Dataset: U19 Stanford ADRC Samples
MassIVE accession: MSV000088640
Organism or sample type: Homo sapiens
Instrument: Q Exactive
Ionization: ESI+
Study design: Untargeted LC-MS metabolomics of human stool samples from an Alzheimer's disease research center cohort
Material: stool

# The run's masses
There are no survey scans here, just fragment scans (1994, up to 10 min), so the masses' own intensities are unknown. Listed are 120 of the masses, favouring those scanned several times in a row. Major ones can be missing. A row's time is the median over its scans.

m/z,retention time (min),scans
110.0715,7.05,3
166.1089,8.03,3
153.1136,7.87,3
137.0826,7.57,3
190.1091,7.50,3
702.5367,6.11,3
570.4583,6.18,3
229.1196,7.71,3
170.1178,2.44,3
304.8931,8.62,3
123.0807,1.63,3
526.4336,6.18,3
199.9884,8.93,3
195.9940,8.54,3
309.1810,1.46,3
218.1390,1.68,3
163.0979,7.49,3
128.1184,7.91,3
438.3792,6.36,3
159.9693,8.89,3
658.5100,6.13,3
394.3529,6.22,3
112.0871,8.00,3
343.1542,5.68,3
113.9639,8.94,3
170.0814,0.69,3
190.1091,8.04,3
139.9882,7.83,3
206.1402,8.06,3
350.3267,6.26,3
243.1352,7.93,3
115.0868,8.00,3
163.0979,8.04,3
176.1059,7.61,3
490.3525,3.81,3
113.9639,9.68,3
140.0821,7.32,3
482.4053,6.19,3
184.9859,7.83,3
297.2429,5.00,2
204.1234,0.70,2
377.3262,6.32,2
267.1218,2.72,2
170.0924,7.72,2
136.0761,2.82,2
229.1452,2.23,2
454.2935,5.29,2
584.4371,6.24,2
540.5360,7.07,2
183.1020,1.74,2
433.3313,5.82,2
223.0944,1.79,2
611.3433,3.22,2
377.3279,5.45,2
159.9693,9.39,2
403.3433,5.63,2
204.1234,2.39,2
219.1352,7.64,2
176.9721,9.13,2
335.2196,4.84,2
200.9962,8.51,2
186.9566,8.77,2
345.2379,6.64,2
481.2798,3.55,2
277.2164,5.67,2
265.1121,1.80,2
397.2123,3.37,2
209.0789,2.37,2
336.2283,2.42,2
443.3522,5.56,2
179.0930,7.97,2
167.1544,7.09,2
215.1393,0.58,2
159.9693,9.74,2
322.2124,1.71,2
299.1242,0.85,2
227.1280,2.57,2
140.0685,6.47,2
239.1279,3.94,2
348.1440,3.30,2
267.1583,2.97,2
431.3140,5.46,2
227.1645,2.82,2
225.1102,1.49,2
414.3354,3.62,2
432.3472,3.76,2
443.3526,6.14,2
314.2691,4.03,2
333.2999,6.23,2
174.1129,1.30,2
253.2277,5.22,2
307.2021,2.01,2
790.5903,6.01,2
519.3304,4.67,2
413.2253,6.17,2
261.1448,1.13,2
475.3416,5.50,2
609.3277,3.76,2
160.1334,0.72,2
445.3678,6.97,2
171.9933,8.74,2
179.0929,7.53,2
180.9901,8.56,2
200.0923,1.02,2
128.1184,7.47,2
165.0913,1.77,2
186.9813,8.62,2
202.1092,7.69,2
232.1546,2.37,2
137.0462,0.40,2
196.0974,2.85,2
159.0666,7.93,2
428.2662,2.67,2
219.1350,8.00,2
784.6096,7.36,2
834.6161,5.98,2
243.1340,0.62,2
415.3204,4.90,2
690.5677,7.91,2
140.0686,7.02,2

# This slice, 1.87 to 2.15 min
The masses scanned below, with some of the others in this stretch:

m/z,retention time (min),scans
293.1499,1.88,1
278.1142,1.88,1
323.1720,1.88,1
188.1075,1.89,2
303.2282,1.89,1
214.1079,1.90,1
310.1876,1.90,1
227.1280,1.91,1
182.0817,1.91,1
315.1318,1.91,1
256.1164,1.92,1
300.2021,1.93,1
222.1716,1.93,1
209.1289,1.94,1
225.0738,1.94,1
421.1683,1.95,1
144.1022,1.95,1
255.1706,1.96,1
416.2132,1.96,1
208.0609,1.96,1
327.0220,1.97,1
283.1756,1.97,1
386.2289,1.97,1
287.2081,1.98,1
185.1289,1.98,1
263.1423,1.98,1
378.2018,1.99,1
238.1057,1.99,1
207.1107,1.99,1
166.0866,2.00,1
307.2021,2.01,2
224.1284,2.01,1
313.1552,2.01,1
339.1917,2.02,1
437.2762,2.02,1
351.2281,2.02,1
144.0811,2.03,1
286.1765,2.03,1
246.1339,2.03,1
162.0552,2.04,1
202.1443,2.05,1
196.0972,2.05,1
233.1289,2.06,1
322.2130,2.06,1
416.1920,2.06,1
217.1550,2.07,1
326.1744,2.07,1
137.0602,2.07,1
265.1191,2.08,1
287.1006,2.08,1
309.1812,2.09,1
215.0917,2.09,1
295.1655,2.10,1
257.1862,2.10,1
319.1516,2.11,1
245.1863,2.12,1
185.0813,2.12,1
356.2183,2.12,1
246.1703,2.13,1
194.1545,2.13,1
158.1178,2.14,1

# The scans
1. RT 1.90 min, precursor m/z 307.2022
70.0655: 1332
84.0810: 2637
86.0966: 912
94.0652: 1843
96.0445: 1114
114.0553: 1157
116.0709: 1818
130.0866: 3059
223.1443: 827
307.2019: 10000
Likely formula C17H26N2O3 ([M+H]+, ion C17H27N2O3+). (p = 0.70).
Annotated peaks: 70.0655 C4H8N+; 84.0810 C5H10N+; 86.0966 C5H12N+; 94.0652 C6H8N+; 96.0445 C5H6NO+; 114.0553 C5H8NO2+; 116.0709 C5H10NO2+; 130.0866 C6H12NO2+; 223.1443 C12H19N2O2+; 307.2019 C17H27N2O3+ (precursor)

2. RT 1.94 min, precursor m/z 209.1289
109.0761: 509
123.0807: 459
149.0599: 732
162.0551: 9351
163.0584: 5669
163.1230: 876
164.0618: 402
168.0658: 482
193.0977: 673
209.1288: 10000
Ion formula C11H17N2O2+; adduct and structure open. A better scan would help confirm this. Much of the strong signal is not assigned to this ion.

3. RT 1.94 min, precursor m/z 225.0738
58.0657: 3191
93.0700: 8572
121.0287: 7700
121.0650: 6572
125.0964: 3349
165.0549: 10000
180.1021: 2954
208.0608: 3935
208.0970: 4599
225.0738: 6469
Likely formula C9H14O5 ([M+Na]+, ion C9H14NaO5+). A better scan would help confirm this. (p = 0.71).
Annotated peaks: 93.0700 C7H9+; 121.0287 C7H5O2+; 121.0650 C8H9O+; 165.0549 C9H9O3+; 225.0738 C9H14NaO5+ (precursor)

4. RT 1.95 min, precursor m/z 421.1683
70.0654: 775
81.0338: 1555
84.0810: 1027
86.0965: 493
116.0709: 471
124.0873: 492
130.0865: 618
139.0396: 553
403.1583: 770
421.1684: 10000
Losses from the precursor: H2O to 403.1583. Formula candidates: C14H25N6O9+ 0.75. The first would be C14H24N6O9 as [M+H]+. Under C14H25N6O9+: fragment formulas: 403.1583 C14H23N6O8+, 139.0396 C7H7O3+, 130.0865 C6H12NO2+, 124.0873 C6H10N3+, 116.0709 C5H10NO2+, 86.0965 C5H12N+, 84.0810 C5H10N+, 81.0338 C5H5O+, 70.0654 C4H8N+.

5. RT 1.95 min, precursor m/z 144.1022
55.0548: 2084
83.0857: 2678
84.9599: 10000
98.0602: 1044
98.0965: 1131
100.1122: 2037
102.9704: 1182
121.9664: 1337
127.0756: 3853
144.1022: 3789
Ion formula probably C7H14NO2+. (p = 0.83).
Annotated peaks: 55.0548 C4H7+; 83.0857 C6H11+; 98.0602 C5H8NO+; 98.0965 C6H12N+; 100.1122 C6H14N+; 127.0756 C7H11O2+; 144.1022 C7H14NO2+ (precursor)

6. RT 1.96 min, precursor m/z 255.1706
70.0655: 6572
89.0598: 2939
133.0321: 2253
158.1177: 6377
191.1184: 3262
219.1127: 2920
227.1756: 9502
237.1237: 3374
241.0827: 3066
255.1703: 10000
Likely formula C13H22N2O3 ([M+H]+, ion C13H23N2O3+). A better scan would help confirm this. (p = 0.73).
Annotated peaks: 70.0655 C4H8N+; 158.1177 C8H16NO2+; 191.1184 C11H15N2O+; 227.1756 C12H23N2O2+; 255.1703 C13H23N2O3+ (precursor)

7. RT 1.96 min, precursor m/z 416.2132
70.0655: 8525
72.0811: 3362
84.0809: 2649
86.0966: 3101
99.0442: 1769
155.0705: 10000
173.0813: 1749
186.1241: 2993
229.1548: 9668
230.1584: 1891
By mass alone: 173.0813 C8H13O4+, 155.0705 C8H11O3+, 99.0442 C5H7O2+, 86.0966 C5H12N+, 84.0809 C5H10N+, 72.0811 C4H10N+, 70.0655 C4H8N+.

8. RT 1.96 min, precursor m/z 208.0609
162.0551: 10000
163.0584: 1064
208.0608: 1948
Likely formula C10H9NO4 ([M+H]+, ion C10H10NO4+). (p = 0.94).
Annotated peaks: 162.0551 C9H8NO2+; 208.0608 C10H10NO4+ (precursor)

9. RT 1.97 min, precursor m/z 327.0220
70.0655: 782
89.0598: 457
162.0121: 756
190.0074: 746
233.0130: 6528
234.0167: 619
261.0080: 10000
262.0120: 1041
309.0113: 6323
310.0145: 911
Tentatively Hirudonucleodisulfide b, CSc1c(C(O)CO)sc2nc3[nH]c(=O)[nH]c(=O)c3nc12 (C11H10N4O4S2, [M+H]+). (p = 0.68). Class: Pteridines and derivatives.
Annotated peaks: 162.0121 C7H4N3S+; 233.0130 C9H5N4O2S+; 309.0113 C11H9N4O3S2+
Candidates for C11H10N4O4S2 [M+H]+, with the chance of each: 0.68 Hirudonucleodisulfide b, CSc1c(C(O)CO)sc2nc3[nH]c(=O)[nH]c(=O)c3nc12; 0.32 other

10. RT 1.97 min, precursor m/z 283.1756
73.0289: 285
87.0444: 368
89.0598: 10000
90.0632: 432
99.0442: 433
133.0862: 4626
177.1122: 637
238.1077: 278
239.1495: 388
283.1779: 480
Hexaethylene glycol, C12H26O7, [M+H]+, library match (level 2). SMILES O(CCOCCO)CCOCCOCCOCCO.
Annotated peaks: 87.0444 C4H7O2+; 89.0598 C4H9O2+ (*CCOCCO); 133.0862 C6H13O3+ (*CCOCCOCCO); 177.1122 C8H17O4+ (*CCOCCOCCOCCO); 239.1495 C10H23O6+; 283.1779 C12H27O7+ (precursor)

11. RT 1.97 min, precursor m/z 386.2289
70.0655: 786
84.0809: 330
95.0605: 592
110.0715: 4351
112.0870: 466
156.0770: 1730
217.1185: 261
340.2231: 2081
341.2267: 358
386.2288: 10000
Ion formula probably C18H32N3O6+. (p = 0.89). Class: Carboxylic acids and derivatives.
Annotated peaks: 70.0655 C4H8N+; 84.0809 C5H10N+; 95.0605 C5H7N2+; 110.0715 C5H8N3+; 112.0870 C5H10N3+; 156.0770 C6H10N3O2+; 217.1185 C9H17N2O4+; 340.2231 C17H30N3O4+; 386.2288 C18H32N3O6+ (precursor)

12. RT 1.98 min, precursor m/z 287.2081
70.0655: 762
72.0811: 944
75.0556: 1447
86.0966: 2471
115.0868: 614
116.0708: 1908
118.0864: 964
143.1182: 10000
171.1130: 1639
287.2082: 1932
Ion formula probably C13H27N4O3+. (p = 0.65).
Annotated peaks: 70.0655 C4H8N+; 72.0811 C4H10N+; 75.0556 C2H7N2O+; 86.0966 C5H12N+; 115.0868 C5H11N2O+; 116.0708 C5H10NO2+; 118.0864 C5H12NO2+; 143.1182 C7H15N2O+; 171.1130 C8H15N2O2+; 287.2082 C13H27N4O3+ (precursor)

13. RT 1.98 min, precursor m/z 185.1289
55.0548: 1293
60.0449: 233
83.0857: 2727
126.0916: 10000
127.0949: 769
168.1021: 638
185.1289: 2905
Ion formula C9H17N2O2+; adduct and structure open. (p = 0.94).
Annotated peaks: 55.0548 C4H7+; 83.0857 C6H11+; 126.0916 C7H12NO+; 168.1021 C9H14NO2+; 185.1289 C9H17N2O2+ (precursor)

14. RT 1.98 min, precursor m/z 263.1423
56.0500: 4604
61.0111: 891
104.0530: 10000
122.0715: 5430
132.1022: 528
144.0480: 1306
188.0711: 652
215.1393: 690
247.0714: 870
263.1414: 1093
Likely formula C11H22N2O3S ([M+H]+, ion C11H23N2O3S+). (p = 0.98). Class: Carboxylic acids and derivatives.
Annotated peaks: 56.0500 C3H6N+; 61.0111 C2H5S+; 104.0530 C4H10NS+; 132.1022 C6H14NO2+; 144.0480 C6H10NOS+; 215.1393 C10H19N2O3+; 263.1414 C11H23N2O3S+ (precursor)
Candidates for C11H22N2O3S [M+H]+, with the chance of each: 0.21 Met-Leu, CSCCC(N)C(=O)NC(CC(C)C)C(=O)O; 0.16 methionylisoleucine, CCC(C)C(NC(=O)C(N)CCSC)C(=O)O; 0.63 other

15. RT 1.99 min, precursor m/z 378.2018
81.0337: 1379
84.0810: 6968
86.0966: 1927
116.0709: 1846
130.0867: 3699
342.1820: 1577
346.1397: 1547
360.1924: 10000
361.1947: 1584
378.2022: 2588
Likely formula C19H27N3O5 ([M+H]+, ion C19H28N3O5+). A better scan would help confirm this. (p = 0.74).
Annotated peaks: 81.0337 C5H5O+; 84.0810 C5H10N+; 86.0966 C5H12N+; 116.0709 C5H10NO2+; 130.0867 C6H12NO2+; 342.1820 C19H24N3O3+; 360.1924 C19H26N3O4+; 378.2022 C19H28N3O5+ (precursor)
Candidates for C19H27N3O5 [M+H]+, with the chance of each: 0.17 Tyr-Val-Pro, CC(C)C(NC(=O)C(N)Cc1ccc(O)cc1)C(=O)N1CCCC1C(=O)O; 0.15 Val-Tyr-Pro, CC(C)C(N)C(=O)NC(Cc1ccc(O)cc1)C(=O)N1CCCC1C(=O)O; 0.68 other

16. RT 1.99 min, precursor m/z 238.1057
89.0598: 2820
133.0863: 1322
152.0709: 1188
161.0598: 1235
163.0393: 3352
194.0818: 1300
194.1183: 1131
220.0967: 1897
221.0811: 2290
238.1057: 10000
Ion formula probably C10H17NNaO4+. Another ion of the same compound would help confirm this.

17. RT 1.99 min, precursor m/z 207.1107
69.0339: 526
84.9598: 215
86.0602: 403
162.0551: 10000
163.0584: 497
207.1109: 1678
Ion formula C9H16N2NaO2+; adduct and structure open. Another ion of the same compound would help confirm this. Much of the strong signal is not assigned to this ion.

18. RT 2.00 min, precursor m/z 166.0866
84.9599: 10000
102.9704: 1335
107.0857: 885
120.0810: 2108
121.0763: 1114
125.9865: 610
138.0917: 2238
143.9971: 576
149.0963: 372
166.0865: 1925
Ion formula C9H12NO2+; adduct and structure open. Much of the strong signal is not assigned to this ion.

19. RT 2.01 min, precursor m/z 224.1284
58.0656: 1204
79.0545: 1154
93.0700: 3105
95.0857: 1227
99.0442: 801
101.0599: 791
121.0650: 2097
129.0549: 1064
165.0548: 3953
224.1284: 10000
Ion formula C12H18NO3+; adduct and structure open. (p = 1.00).
Annotated peaks: 79.0545 C6H7+; 93.0700 C7H9+; 95.0857 C7H11+; 99.0442 C5H7O2+; 101.0599 C5H9O2+; 121.0650 C8H9O+; 129.0549 C6H9O3+; 165.0548 C9H9O3+; 224.1284 C12H18NO3+ (precursor)

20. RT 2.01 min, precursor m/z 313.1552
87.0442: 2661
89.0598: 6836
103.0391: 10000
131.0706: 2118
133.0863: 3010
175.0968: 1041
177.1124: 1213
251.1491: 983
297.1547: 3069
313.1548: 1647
Likely formula C18H20N2O3 ([M+H]+, ion C18H21N2O3+). (p = 0.74).
Annotated peaks: 87.0442 C4H7O2+; 103.0391 C4H7O3+; 131.0706 C6H11O3+; 313.1548 C18H21N2O3+ (precursor)
Candidates for C18H20N2O3 [M+H]+, with the chance of each: 0.35 Phe-Phe, NC(Cc1ccccc1)C(=O)NC(Cc1ccccc1)C(=O)O; 0.65 other

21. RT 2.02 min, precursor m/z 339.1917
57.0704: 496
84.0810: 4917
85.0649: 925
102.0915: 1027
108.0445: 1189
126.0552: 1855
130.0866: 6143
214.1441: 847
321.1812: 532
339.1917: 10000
Likely formula C17H26N2O5 ([M+H]+, ion C17H27N2O5+). (p = 0.74).
Annotated peaks: 57.0704 C4H9+; 84.0810 C5H10N+; 85.0649 C5H9O+; 102.0915 C5H12NO+; 108.0445 C6H6NO+; 126.0552 C6H8NO2+; 130.0866 C6H12NO2+; 214.1441 C11H20NO3+; 321.1812 C17H25N2O4+; 339.1917 C17H27N2O5+ (precursor)

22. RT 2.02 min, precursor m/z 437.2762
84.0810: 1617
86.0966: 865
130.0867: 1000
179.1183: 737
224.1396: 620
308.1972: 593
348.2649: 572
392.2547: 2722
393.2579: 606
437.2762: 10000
Ion formula C22H37N4O5+; adduct and structure open. (p = 0.93).
Annotated peaks: 84.0810 C5H10N+; 86.0966 C5H12N+; 130.0867 C6H12NO2+; 179.1183 C10H15N2O+; 224.1396 C11H18N3O2+; 308.1972 C16H26N3O3+; 348.2649 C20H34N3O2+; 392.2547 C21H34N3O4+; 437.2762 C22H37N4O5+ (precursor)

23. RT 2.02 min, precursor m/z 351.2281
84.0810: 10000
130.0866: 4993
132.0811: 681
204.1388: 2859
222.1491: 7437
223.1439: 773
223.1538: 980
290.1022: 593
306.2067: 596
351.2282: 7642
Formula candidates: C19H31N2O4+ 0.60. The first would be C19H30N2O4 as [M+H]+. Under C19H31N2O4+: fragments: 306.2067 C18H28NO3+, 223.1439 C12H19N2O2+, 222.1491 C13H20NO2+, 204.1388 C13H18NO+, 132.0811 C9H10N+, 130.0866 C6H12NO2+, 84.0810 C5H10N+.

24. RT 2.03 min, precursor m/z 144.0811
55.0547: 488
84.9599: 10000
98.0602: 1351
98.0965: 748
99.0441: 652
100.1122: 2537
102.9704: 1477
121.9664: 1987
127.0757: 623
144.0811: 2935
Ion formula probably C10H10N+. The call may need more than this one scan. Much of the strong signal is not assigned to this ion.

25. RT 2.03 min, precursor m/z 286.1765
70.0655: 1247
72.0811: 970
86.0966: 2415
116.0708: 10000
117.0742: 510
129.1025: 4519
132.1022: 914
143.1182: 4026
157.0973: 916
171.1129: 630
Tentatively Gly-Ile-Pro, CCC(C)C(NC(=O)CN)C(=O)N1CCCC1C(=O)O or a related isomer (C13H23N3O4, [M+H]+). (p = 0.51).
Annotated peaks: 70.0655 C4H8N+; 72.0811 C4H10N+; 86.0966 C5H12N+; 116.0708 C5H10NO2+; 129.1025 C6H13N2O+; 132.1022 C6H14NO2+; 143.1182 C7H15N2O+; 157.0973 C7H13N2O2+; 171.1129 C8H15N2O2+

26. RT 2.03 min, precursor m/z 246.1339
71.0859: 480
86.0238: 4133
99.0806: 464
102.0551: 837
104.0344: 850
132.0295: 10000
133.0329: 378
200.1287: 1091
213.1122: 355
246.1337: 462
Likely formula C11H19NO5 ([M+H]+, ion C11H20NO5+). (p = 0.96). Class: Carboxylic acids and derivatives.
Annotated peaks: 71.0859 C5H11+; 86.0238 C3H4NO2+; 99.0806 C6H11O+; 102.0551 C4H8NO2+; 104.0344 C3H6NO3+; 132.0295 C4H6NO4+; 200.1287 C10H18NO3+; 246.1337 C11H20NO5+ (precursor)
Candidates for C11H19NO5 [M+H]+, with the chance of each: 0.21 CCCCCC(=O)CC(NCC(=O)O)C(=O)O (in silico); 0.79 other

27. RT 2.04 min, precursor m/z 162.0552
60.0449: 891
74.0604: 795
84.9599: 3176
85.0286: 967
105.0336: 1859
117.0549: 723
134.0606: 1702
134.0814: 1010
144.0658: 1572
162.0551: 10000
Likely formula C9H7NO2 ([M+H]+, ion C9H8NO2+).

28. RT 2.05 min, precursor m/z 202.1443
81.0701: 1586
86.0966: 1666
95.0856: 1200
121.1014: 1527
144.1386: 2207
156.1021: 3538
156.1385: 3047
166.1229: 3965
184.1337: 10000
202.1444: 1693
Likely formula C10H19NO3 ([M+H]+, ion C10H20NO3+). (p = 0.84).
Annotated peaks: 81.0701 C6H9+; 86.0966 C5H12N+; 95.0856 C7H11+; 121.1014 C9H13+; 144.1386 C8H18NO+; 156.1021 C8H14NO2+; 156.1385 C9H18NO+; 166.1229 C10H16NO+; 184.1337 C10H18NO2+; 202.1444 C10H20NO3+ (precursor)

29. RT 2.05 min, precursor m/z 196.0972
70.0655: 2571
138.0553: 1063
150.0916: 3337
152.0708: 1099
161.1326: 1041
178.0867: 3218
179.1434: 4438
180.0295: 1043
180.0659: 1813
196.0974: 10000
Likely formula C10H13NO3 ([M+H]+, ion C10H14NO3+). (p = 0.85).
Annotated peaks: 70.0655 C4H8N+; 138.0553 C7H8NO2+; 150.0916 C9H12NO+; 152.0708 C8H10NO2+; 178.0867 C10H12NO2+; 180.0659 C9H10NO3+; 196.0974 C10H14NO3+ (precursor)
Candidates for C10H13NO3 [M+H]+, with the chance of each: 0.17 Metyrosine, CC(N)(Cc1ccc(O)cc1)C(=O)O; 0.05 CC12C(=O)NC(=O)C1(C)C1CCC2O1; 0.04 1-pent-4-ynoylpyrrolidine-2-carboxylic acid, C#CCCC(=O)N1CCCC1C(=O)O; 0.03 CC1=CC(C2CCCN2C=O)OC1=O; 0.71 other

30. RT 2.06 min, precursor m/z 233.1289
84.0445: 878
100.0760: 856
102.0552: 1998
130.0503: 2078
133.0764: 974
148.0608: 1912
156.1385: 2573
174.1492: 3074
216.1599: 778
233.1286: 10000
Ion formula probably C13H17N2O2+. A better scan would help confirm this.

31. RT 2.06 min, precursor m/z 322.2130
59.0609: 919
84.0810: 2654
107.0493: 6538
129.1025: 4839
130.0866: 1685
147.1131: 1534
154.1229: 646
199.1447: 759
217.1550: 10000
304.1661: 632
Likely formula C17H27N3O3 ([M+H]+, ion C17H28N3O3+). (p = 0.80).
Annotated peaks: 59.0609 C2H7N2+; 84.0810 C5H10N+; 107.0493 C7H7O+; 129.1025 C6H13N2O+; 130.0866 C6H12NO2+; 147.1131 C6H15N2O2+; 154.1229 C9H16NO+; 199.1447 C10H19N2O2+; 217.1550 C10H21N2O3+

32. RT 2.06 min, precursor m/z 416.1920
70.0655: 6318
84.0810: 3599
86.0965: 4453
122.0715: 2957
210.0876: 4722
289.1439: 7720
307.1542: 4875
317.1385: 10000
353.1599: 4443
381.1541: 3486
Ion formula C19H30NO9+; adduct and structure open. (p = 0.99).
Annotated peaks: 289.1439 C17H21O4+; 307.1542 C17H23O5+; 317.1385 C18H21O5+; 353.1599 C18H25O7+; 381.1541 C19H25O8+

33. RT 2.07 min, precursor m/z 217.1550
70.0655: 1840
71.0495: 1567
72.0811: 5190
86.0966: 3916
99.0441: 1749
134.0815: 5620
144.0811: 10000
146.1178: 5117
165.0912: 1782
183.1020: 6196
Likely formula C10H20N2O3 ([M+H]+, ion C10H21N2O3+). (p = 0.73).
Annotated peaks: 70.0655 C4H8N+; 71.0495 C4H7O+; 72.0811 C4H10N+; 86.0966 C5H12N+; 99.0441 C5H7O2+; 134.0815 C5H12NO3+; 146.1178 C7H16NO2+

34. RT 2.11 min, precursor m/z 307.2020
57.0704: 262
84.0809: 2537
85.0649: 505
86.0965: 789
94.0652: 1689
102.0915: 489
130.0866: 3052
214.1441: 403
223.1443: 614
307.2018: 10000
Ion formula C17H27N2O3+; adduct and structure open. (p = 0.97). Class: Carboxylic acids and derivatives.
Annotated peaks: 57.0704 C4H9+; 84.0809 C5H10N+; 85.0649 C5H9O+; 86.0965 C5H12N+; 94.0652 C6H8N+; 102.0915 C5H12NO+; 130.0866 C6H12NO2+; 214.1441 C11H20NO3+; 223.1443 C12H19N2O2+; 307.2018 C17H27N2O3+ (precursor)

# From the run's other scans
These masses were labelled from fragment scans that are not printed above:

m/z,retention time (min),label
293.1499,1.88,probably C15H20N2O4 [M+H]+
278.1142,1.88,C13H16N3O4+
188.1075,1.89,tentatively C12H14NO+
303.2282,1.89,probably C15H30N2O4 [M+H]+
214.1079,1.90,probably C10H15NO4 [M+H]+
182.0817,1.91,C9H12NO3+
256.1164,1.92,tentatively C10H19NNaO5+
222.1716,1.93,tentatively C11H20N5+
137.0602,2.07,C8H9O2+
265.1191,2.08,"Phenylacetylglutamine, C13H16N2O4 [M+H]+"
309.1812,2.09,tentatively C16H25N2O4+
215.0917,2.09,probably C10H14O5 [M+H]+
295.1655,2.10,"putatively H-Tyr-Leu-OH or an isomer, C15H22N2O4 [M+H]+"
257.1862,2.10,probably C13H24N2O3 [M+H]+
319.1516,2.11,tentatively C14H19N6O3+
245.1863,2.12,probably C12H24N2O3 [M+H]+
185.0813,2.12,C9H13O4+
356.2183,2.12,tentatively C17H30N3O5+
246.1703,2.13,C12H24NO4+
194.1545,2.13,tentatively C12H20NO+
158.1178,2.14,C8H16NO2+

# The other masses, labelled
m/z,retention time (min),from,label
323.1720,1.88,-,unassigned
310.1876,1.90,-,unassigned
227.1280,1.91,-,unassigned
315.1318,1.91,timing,probably [M+Na]+ of the molecule that gives 293.1499 (C15H20N2O4)
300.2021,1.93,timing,"probably [M+NH4]+ of the molecule that gives 283.1756 (putatively Hexaethylene glycol), usually a lab contaminant"
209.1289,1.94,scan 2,probably C11H17N2O2+ (the spectrum may be mixed)
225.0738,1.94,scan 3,probably C9H14O5 [M+Na]+
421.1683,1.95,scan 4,unassigned
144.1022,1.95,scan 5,tentatively C7H14NO2+
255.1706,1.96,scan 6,probably C13H22N2O3 [M+H]+
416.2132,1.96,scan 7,unassigned
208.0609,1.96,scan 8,probably C10H9NO4 [M+H]+
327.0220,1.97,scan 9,"tentatively Hirudonucleodisulfide b, C11H10N4O4S2 [M+H]+"
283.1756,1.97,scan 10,"putatively Hexaethylene glycol, C12H26O7 [M+H]+, usually a lab contaminant"
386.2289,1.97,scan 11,tentatively C18H32N3O6+
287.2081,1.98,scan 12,tentatively C13H27N4O3+
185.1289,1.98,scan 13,C9H17N2O2+
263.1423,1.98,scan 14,probably C11H22N2O3S [M+H]+
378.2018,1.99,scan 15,probably C19H27N3O5 [M+H]+
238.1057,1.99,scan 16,tentatively C10H17NNaO4+
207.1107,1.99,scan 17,probably C9H16N2NaO2+ (the spectrum may be mixed)
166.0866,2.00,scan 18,probably C9H12NO2+ (the spectrum may be mixed)
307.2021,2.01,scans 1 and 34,probably C17H26N2O3 [M+H]+
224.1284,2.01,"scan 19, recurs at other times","C12H18NO3+ (perhaps background, or a peak's tail)"
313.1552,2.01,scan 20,probably C18H20N2O3 [M+H]+
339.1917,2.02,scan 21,probably C17H26N2O5 [M+H]+
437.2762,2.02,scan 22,C22H37N4O5+
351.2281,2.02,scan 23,unassigned
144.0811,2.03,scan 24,tentatively C10H10N+ (the spectrum may be mixed)
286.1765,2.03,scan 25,"tentatively Gly-Ile-Pro or an isomer, C13H23N3O4 [M+H]+"
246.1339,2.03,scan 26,probably C11H19NO5 [M+H]+
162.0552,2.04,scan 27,probably C9H7NO2 [M+H]+
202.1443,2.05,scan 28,probably C10H19NO3 [M+H]+
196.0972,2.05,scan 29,probably C10H13NO3 [M+H]+
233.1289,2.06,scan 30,tentatively C13H17N2O2+
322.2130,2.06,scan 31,probably C17H27N3O3 [M+H]+
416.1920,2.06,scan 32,C19H30NO9+
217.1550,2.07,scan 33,probably C10H20N2O3 [M+H]+
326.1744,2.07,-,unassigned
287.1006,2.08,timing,probably [M+Na]+ of the molecule that gives 265.1191 (Phenylacetylglutamine)

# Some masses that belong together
- At 1.88 min, 2 masses probably come from one molecule, C15H20N2O4: 293.1499 [M+H]+ and 315.1318 [M+Na]+.
- At 1.97 min, 2 masses probably come from one molecule, putatively Hexaethylene glycol (C12H26O7), usually a lab contaminant: 283.1756 [M+H]+ and 300.2021 [M+NH4]+.
- At 2.08 min, 2 masses probably come from one molecule, Phenylacetylglutamine (C13H16N2O4): 265.1191 [M+H]+ and 287.1006 [M+Na]+.